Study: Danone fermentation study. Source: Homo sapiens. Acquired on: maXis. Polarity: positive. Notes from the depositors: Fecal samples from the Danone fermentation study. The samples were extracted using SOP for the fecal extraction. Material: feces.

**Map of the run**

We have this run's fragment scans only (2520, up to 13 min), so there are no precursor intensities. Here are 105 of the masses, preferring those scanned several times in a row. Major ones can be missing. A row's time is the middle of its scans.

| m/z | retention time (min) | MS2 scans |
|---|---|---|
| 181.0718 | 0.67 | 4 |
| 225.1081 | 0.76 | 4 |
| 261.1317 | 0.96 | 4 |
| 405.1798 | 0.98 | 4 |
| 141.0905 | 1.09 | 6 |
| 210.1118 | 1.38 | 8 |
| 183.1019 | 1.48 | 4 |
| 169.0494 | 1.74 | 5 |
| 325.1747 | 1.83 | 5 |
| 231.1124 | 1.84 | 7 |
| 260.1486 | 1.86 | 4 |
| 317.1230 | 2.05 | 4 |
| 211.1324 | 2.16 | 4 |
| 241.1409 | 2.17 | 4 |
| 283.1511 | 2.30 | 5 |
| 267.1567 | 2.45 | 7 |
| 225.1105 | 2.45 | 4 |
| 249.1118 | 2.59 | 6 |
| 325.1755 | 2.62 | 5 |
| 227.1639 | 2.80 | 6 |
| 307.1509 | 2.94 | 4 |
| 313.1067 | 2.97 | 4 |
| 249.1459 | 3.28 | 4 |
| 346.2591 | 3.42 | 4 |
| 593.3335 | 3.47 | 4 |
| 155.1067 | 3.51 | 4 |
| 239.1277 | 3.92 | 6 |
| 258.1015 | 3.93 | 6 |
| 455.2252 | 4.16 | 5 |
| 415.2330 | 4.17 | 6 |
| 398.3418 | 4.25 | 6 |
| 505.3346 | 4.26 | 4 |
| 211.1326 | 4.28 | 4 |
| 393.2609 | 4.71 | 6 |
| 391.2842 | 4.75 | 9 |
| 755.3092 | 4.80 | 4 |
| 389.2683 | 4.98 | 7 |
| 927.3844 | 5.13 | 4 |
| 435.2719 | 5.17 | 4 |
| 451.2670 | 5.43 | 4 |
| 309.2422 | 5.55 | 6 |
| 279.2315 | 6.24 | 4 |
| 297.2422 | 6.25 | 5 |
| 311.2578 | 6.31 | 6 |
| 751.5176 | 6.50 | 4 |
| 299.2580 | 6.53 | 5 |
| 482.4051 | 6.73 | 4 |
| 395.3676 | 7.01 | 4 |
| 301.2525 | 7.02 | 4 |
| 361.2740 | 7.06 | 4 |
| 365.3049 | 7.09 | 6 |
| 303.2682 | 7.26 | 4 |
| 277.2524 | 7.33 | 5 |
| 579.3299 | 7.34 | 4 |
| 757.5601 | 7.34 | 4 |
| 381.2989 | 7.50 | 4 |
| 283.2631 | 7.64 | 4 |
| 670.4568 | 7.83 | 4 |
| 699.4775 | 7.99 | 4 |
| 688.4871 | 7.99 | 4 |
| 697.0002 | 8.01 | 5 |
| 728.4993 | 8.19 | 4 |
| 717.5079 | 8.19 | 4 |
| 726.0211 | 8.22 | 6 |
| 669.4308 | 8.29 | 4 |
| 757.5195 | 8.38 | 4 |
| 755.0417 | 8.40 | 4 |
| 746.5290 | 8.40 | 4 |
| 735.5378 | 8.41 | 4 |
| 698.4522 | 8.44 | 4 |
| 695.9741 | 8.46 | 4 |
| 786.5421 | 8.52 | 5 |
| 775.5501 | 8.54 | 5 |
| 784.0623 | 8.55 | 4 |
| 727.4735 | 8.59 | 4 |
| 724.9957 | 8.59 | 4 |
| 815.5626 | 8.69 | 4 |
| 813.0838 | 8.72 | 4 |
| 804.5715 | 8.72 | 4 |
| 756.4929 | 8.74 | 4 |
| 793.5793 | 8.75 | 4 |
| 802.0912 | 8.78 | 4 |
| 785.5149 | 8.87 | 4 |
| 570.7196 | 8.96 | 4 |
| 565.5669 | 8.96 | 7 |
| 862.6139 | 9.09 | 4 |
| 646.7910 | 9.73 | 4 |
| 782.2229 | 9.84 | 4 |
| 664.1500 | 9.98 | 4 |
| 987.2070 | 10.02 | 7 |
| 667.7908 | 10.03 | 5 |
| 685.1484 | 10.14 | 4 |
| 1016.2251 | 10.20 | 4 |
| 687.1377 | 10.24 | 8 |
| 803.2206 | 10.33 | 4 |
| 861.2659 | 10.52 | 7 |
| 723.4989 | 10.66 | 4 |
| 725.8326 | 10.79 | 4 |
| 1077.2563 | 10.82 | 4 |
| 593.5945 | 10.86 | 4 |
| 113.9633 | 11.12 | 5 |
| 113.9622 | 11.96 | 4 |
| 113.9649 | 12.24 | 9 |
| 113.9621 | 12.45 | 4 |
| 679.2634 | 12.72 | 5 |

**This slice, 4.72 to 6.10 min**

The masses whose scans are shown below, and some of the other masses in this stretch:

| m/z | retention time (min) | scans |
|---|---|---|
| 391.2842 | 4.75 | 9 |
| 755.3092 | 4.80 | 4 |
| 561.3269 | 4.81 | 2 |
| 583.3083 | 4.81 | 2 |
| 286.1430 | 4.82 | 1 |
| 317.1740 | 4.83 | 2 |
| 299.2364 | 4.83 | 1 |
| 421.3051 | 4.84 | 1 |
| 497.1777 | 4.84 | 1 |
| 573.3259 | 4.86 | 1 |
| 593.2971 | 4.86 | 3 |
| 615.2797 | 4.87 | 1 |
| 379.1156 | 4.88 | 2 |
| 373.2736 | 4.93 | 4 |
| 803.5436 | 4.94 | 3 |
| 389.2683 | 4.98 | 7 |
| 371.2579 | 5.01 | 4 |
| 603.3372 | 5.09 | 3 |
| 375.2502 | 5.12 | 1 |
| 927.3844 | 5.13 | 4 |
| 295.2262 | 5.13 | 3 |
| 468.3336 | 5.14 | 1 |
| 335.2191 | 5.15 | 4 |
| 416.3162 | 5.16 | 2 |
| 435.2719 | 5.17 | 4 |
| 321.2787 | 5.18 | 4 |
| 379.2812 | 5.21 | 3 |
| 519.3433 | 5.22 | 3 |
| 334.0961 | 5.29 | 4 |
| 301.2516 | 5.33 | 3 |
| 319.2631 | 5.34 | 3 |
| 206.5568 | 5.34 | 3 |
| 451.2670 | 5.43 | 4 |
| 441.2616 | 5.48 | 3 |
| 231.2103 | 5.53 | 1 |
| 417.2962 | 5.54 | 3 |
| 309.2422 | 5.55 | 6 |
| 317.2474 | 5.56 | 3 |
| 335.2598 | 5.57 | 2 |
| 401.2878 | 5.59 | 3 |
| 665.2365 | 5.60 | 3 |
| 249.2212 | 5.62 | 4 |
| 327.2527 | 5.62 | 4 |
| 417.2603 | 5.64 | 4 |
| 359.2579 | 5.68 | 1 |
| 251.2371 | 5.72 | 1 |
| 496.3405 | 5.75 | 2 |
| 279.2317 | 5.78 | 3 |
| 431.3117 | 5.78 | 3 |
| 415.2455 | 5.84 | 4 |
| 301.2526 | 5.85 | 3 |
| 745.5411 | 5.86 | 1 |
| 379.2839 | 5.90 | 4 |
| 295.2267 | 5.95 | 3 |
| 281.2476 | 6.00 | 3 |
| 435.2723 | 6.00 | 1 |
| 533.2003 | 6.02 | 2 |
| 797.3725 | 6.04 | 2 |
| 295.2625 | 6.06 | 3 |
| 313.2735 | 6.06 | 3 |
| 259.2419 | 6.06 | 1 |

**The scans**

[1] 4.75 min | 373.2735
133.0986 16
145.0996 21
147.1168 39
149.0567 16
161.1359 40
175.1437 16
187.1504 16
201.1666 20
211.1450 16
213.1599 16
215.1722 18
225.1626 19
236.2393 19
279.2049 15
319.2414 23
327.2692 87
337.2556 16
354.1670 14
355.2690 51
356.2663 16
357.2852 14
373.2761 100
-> Precursor loses 3 H2O to 319.2414. Small ions: 147.1168 C11H15+.

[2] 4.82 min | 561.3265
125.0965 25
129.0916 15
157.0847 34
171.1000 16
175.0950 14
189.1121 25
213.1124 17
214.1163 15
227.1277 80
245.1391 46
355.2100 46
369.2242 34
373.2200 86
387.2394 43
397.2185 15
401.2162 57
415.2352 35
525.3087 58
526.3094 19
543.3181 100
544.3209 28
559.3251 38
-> Tentative composition C28H49O11+. This scan alone may not settle the call.

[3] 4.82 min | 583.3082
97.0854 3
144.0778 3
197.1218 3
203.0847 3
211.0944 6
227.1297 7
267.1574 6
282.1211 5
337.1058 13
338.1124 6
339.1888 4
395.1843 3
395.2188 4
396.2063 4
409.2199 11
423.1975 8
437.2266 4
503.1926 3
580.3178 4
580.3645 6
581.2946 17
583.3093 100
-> Tentative composition C28H48NaO11+. This ion alone may not settle the call.

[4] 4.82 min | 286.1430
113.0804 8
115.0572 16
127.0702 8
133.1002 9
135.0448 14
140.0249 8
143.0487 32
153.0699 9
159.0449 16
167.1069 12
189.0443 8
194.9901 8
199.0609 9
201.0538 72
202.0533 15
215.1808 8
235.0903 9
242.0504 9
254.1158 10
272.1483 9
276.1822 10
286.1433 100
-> [M+H]+ of C17H19NO3; best candidate, uncertain: Piperine, O=C(C=CC=Cc1ccc2c(c1)OCO2)N1CCCCC1. (p = 0.58). Likely class: Benzodioxoles.
Ranked candidates for C17H19NO3 [M+H]+:
58% Piperine, O=C(C=CC=Cc1ccc2c(c1)OCO2)N1CCCCC1
42% none of these
Annotated peaks:
286.1433: precursor
254.1158: C16H16NO2+ (CH4O lost)
201.0538: C12H9O3+ (C5H11N lost)
167.1069: C10H15O2+
153.0699: C12H9+
143.0487: C10H7O+
135.0448: C8H7O2+
133.1002: C10H13+

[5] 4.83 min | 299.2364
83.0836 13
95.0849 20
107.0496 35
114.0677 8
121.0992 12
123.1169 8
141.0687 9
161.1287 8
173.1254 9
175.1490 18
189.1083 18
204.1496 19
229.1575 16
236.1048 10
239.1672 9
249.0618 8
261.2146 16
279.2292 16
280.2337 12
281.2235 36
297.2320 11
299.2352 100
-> Tentative composition C21H31O+.

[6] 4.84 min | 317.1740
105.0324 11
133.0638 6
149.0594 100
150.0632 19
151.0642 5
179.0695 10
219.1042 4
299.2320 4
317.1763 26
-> Tentative composition C19H25O4+. (p = 0.83).
Annotated peaks:
317.1763: precursor
179.0695: C10H11O3+
149.0594: C9H9O2+
133.0638: C9H9O+
105.0324: C7H5O+

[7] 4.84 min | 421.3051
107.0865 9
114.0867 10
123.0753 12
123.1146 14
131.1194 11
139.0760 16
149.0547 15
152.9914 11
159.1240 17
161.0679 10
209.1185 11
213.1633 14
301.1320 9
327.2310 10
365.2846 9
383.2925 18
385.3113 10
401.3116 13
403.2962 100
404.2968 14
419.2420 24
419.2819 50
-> Tentative composition C24H41N2O4+. This scan alone may not settle the call.

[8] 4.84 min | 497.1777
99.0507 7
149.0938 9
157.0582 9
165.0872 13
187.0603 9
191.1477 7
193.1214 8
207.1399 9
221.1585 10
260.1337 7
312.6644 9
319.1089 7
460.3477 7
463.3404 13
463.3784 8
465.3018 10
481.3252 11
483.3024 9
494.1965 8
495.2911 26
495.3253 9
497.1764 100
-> Tentative composition C25H30NaO9+. This scan alone may not settle the call.

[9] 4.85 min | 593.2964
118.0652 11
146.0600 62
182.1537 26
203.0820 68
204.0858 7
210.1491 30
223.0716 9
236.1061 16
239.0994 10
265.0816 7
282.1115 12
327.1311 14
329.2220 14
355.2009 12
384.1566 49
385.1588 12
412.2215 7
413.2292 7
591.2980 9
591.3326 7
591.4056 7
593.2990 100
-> Tentative composition C32H41N4O7+. (p = 0.87).
Annotated peaks:
593.2990: precursor
413.2292: C20H33N2O7+
412.2215: C23H30N3O4+
355.2009: C21H27N2O3+
329.2220: C20H29N2O2+
327.1311: C15H21NO7+•
282.1115: C17H16NO3+
265.0816: C12H13N2O5+
236.1061: C16H14NO+
223.0716: C10H11N2O4+
210.1491: C12H20NO2+
203.0820: C11H11N2O2+
182.1537: C11H20NO+
146.0600: C9H8NO+
118.0652: C8H8N+

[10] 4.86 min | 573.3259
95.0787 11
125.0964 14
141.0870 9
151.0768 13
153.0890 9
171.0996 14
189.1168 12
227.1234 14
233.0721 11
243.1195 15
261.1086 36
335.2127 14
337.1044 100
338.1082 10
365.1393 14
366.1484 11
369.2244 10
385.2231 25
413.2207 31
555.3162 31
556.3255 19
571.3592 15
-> Precursor loses H2O to 555.3162. Small ions: 125.0964 C8H13O+.

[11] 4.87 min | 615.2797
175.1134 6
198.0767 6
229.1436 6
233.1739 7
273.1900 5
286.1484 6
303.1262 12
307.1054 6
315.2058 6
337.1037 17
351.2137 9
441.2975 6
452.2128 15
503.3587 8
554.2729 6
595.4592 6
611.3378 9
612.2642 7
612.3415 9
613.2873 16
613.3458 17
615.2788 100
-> Tentative composition C32H40N4NaO7+. This ion alone may not settle the call. (p = 0.85).
Annotated peaks:
615.2788: precursor
452.2128: C23H31N3NaO5+
315.2058: C19H27N2O2+
307.1054: C16H16N2NaO3+
303.1262: C9H20N4NaO6+
273.1900: C10H26N4NaO3+
198.0767: C10H11N2NaO+•

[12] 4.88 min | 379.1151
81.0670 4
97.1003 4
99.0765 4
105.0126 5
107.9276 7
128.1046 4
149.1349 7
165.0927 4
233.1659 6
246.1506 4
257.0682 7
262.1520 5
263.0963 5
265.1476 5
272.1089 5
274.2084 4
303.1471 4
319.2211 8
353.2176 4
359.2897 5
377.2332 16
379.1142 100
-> Tentative composition C20H20NaO6+. This scan alone may not settle the call.

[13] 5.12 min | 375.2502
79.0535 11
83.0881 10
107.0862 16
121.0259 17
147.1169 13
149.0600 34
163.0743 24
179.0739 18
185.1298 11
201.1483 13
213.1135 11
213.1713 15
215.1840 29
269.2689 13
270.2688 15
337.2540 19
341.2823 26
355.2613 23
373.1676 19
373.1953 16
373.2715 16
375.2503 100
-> The ion is C21H36NaO4+. This ion alone may not settle the call.

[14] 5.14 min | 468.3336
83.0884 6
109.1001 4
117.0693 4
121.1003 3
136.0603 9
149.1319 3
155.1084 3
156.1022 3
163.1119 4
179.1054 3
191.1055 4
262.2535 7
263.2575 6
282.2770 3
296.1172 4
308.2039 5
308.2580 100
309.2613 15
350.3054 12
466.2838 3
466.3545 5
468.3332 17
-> Candidate ion formulas, none certain: C26H46NO6+, score 0.10.

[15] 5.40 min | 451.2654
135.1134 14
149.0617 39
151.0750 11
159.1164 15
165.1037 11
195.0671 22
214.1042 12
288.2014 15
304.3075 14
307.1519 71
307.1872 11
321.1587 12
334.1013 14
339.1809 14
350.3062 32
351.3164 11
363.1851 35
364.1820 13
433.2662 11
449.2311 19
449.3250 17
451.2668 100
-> Small ions: 159.1164 C12H15+.

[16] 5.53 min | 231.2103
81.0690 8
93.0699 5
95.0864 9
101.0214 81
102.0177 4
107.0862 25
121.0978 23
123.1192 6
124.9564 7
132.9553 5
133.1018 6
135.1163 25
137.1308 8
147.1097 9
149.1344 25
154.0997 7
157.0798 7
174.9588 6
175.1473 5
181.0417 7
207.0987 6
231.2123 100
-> Small ions: 135.1163 C10H15+, 93.0699 C7H9+, 81.0690 C6H9+.

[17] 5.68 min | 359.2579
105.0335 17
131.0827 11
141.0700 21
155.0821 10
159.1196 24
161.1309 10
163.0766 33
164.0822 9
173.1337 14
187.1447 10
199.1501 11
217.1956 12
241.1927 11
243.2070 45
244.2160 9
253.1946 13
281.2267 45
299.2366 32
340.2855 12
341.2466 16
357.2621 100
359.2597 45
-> The ion is C23H35O3+.

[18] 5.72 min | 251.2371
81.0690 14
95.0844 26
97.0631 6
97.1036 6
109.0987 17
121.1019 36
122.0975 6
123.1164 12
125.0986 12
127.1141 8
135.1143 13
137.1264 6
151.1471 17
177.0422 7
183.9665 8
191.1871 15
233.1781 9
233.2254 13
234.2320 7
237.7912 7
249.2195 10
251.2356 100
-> The ion is C17H31O+.

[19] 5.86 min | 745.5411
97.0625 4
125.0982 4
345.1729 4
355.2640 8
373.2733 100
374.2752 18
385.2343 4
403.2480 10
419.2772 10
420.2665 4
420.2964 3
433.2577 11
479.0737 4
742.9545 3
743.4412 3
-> Tentative composition C48H73O6+. (p = 0.80).
Annotated peaks:
433.2577: C25H37O6+
419.2772: C25H39O5+
403.2480: C24H35O5+
373.2733: C24H37O3+
355.2640: C24H35O2+

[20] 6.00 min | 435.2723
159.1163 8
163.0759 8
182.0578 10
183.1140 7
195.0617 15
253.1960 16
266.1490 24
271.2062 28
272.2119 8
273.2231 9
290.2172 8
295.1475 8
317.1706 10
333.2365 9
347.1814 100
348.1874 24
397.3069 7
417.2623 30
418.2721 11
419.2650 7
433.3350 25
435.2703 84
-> Precursor loses H2O to 417.2623. Small ions: 159.1163 C12H15+.

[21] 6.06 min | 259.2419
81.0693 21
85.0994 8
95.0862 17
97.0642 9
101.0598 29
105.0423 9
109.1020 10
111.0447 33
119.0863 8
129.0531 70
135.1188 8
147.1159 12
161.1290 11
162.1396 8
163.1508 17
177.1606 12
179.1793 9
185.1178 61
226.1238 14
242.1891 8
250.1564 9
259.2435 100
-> Small ions: 147.1159 C11H15+, 81.0693 C6H9+.

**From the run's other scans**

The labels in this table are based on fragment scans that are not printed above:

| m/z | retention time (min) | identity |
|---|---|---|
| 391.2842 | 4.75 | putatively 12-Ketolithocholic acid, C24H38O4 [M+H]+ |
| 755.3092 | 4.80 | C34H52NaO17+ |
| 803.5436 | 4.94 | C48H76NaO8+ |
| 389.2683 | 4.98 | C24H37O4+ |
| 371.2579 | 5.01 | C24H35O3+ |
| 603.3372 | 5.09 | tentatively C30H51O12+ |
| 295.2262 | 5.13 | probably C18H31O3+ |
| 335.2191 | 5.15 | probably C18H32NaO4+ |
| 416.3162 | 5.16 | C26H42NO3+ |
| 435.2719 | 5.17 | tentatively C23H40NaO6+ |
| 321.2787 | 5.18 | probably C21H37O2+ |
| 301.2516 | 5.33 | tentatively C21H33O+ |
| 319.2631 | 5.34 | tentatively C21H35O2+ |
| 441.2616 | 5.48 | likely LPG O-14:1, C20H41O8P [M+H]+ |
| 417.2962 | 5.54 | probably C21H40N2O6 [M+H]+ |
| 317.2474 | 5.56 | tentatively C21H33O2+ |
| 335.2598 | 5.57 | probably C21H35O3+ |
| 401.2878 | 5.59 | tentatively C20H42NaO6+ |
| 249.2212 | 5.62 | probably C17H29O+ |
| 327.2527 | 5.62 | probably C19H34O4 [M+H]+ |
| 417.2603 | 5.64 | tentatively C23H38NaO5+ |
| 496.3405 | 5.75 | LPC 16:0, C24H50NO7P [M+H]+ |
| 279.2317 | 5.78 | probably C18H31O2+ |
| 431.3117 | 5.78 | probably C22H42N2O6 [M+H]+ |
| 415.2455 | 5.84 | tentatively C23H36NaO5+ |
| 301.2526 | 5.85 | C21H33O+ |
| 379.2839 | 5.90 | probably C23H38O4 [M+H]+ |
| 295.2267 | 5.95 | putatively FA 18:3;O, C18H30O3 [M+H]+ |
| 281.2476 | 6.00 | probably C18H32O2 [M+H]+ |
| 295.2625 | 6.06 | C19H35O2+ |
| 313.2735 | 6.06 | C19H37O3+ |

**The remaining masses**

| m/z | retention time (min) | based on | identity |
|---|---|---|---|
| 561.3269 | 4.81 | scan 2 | tentatively C28H49O11+ |
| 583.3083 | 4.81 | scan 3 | tentatively C28H48NaO11+ |
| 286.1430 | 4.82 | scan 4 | tentatively Piperine, C17H19NO3 [M+H]+ |
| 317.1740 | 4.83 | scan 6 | tentatively C19H25O4+ |
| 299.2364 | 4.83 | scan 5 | tentatively C21H31O+ |
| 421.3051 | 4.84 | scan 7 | tentatively C24H41N2O4+ |
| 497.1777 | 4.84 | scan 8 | tentatively C25H30NaO9+ |
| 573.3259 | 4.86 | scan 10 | unknown |
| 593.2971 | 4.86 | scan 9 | tentatively C32H41N4O7+ |
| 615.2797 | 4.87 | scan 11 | tentatively C32H40N4NaO7+ |
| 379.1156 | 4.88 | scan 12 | tentatively C20H20NaO6+ |
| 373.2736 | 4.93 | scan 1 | unknown |
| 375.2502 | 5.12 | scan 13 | probably C21H36NaO4+ |
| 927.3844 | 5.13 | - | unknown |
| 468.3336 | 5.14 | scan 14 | unknown |
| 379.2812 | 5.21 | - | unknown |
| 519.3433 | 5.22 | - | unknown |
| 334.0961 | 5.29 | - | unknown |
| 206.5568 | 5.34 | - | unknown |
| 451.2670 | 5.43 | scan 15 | unknown |
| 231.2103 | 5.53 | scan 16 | unknown |
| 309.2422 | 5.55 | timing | probably [M+H-H2O]+ of the molecule that gives 327.2527 (C19H34O4) |
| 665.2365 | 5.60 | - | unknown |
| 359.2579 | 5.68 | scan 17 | probably C23H35O3+ |
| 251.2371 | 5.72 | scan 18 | probably C17H31O+ |
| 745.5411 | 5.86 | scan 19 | tentatively C48H73O6+ |
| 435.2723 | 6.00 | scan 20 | unknown |
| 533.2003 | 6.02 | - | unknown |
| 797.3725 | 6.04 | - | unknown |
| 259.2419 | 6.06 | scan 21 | unknown |

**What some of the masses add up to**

- At 5.62 min, 2 masses probably come from one molecule, C19H34O4: 327.2527 [M+H]+ and 309.2422 [M+H-H2O]+.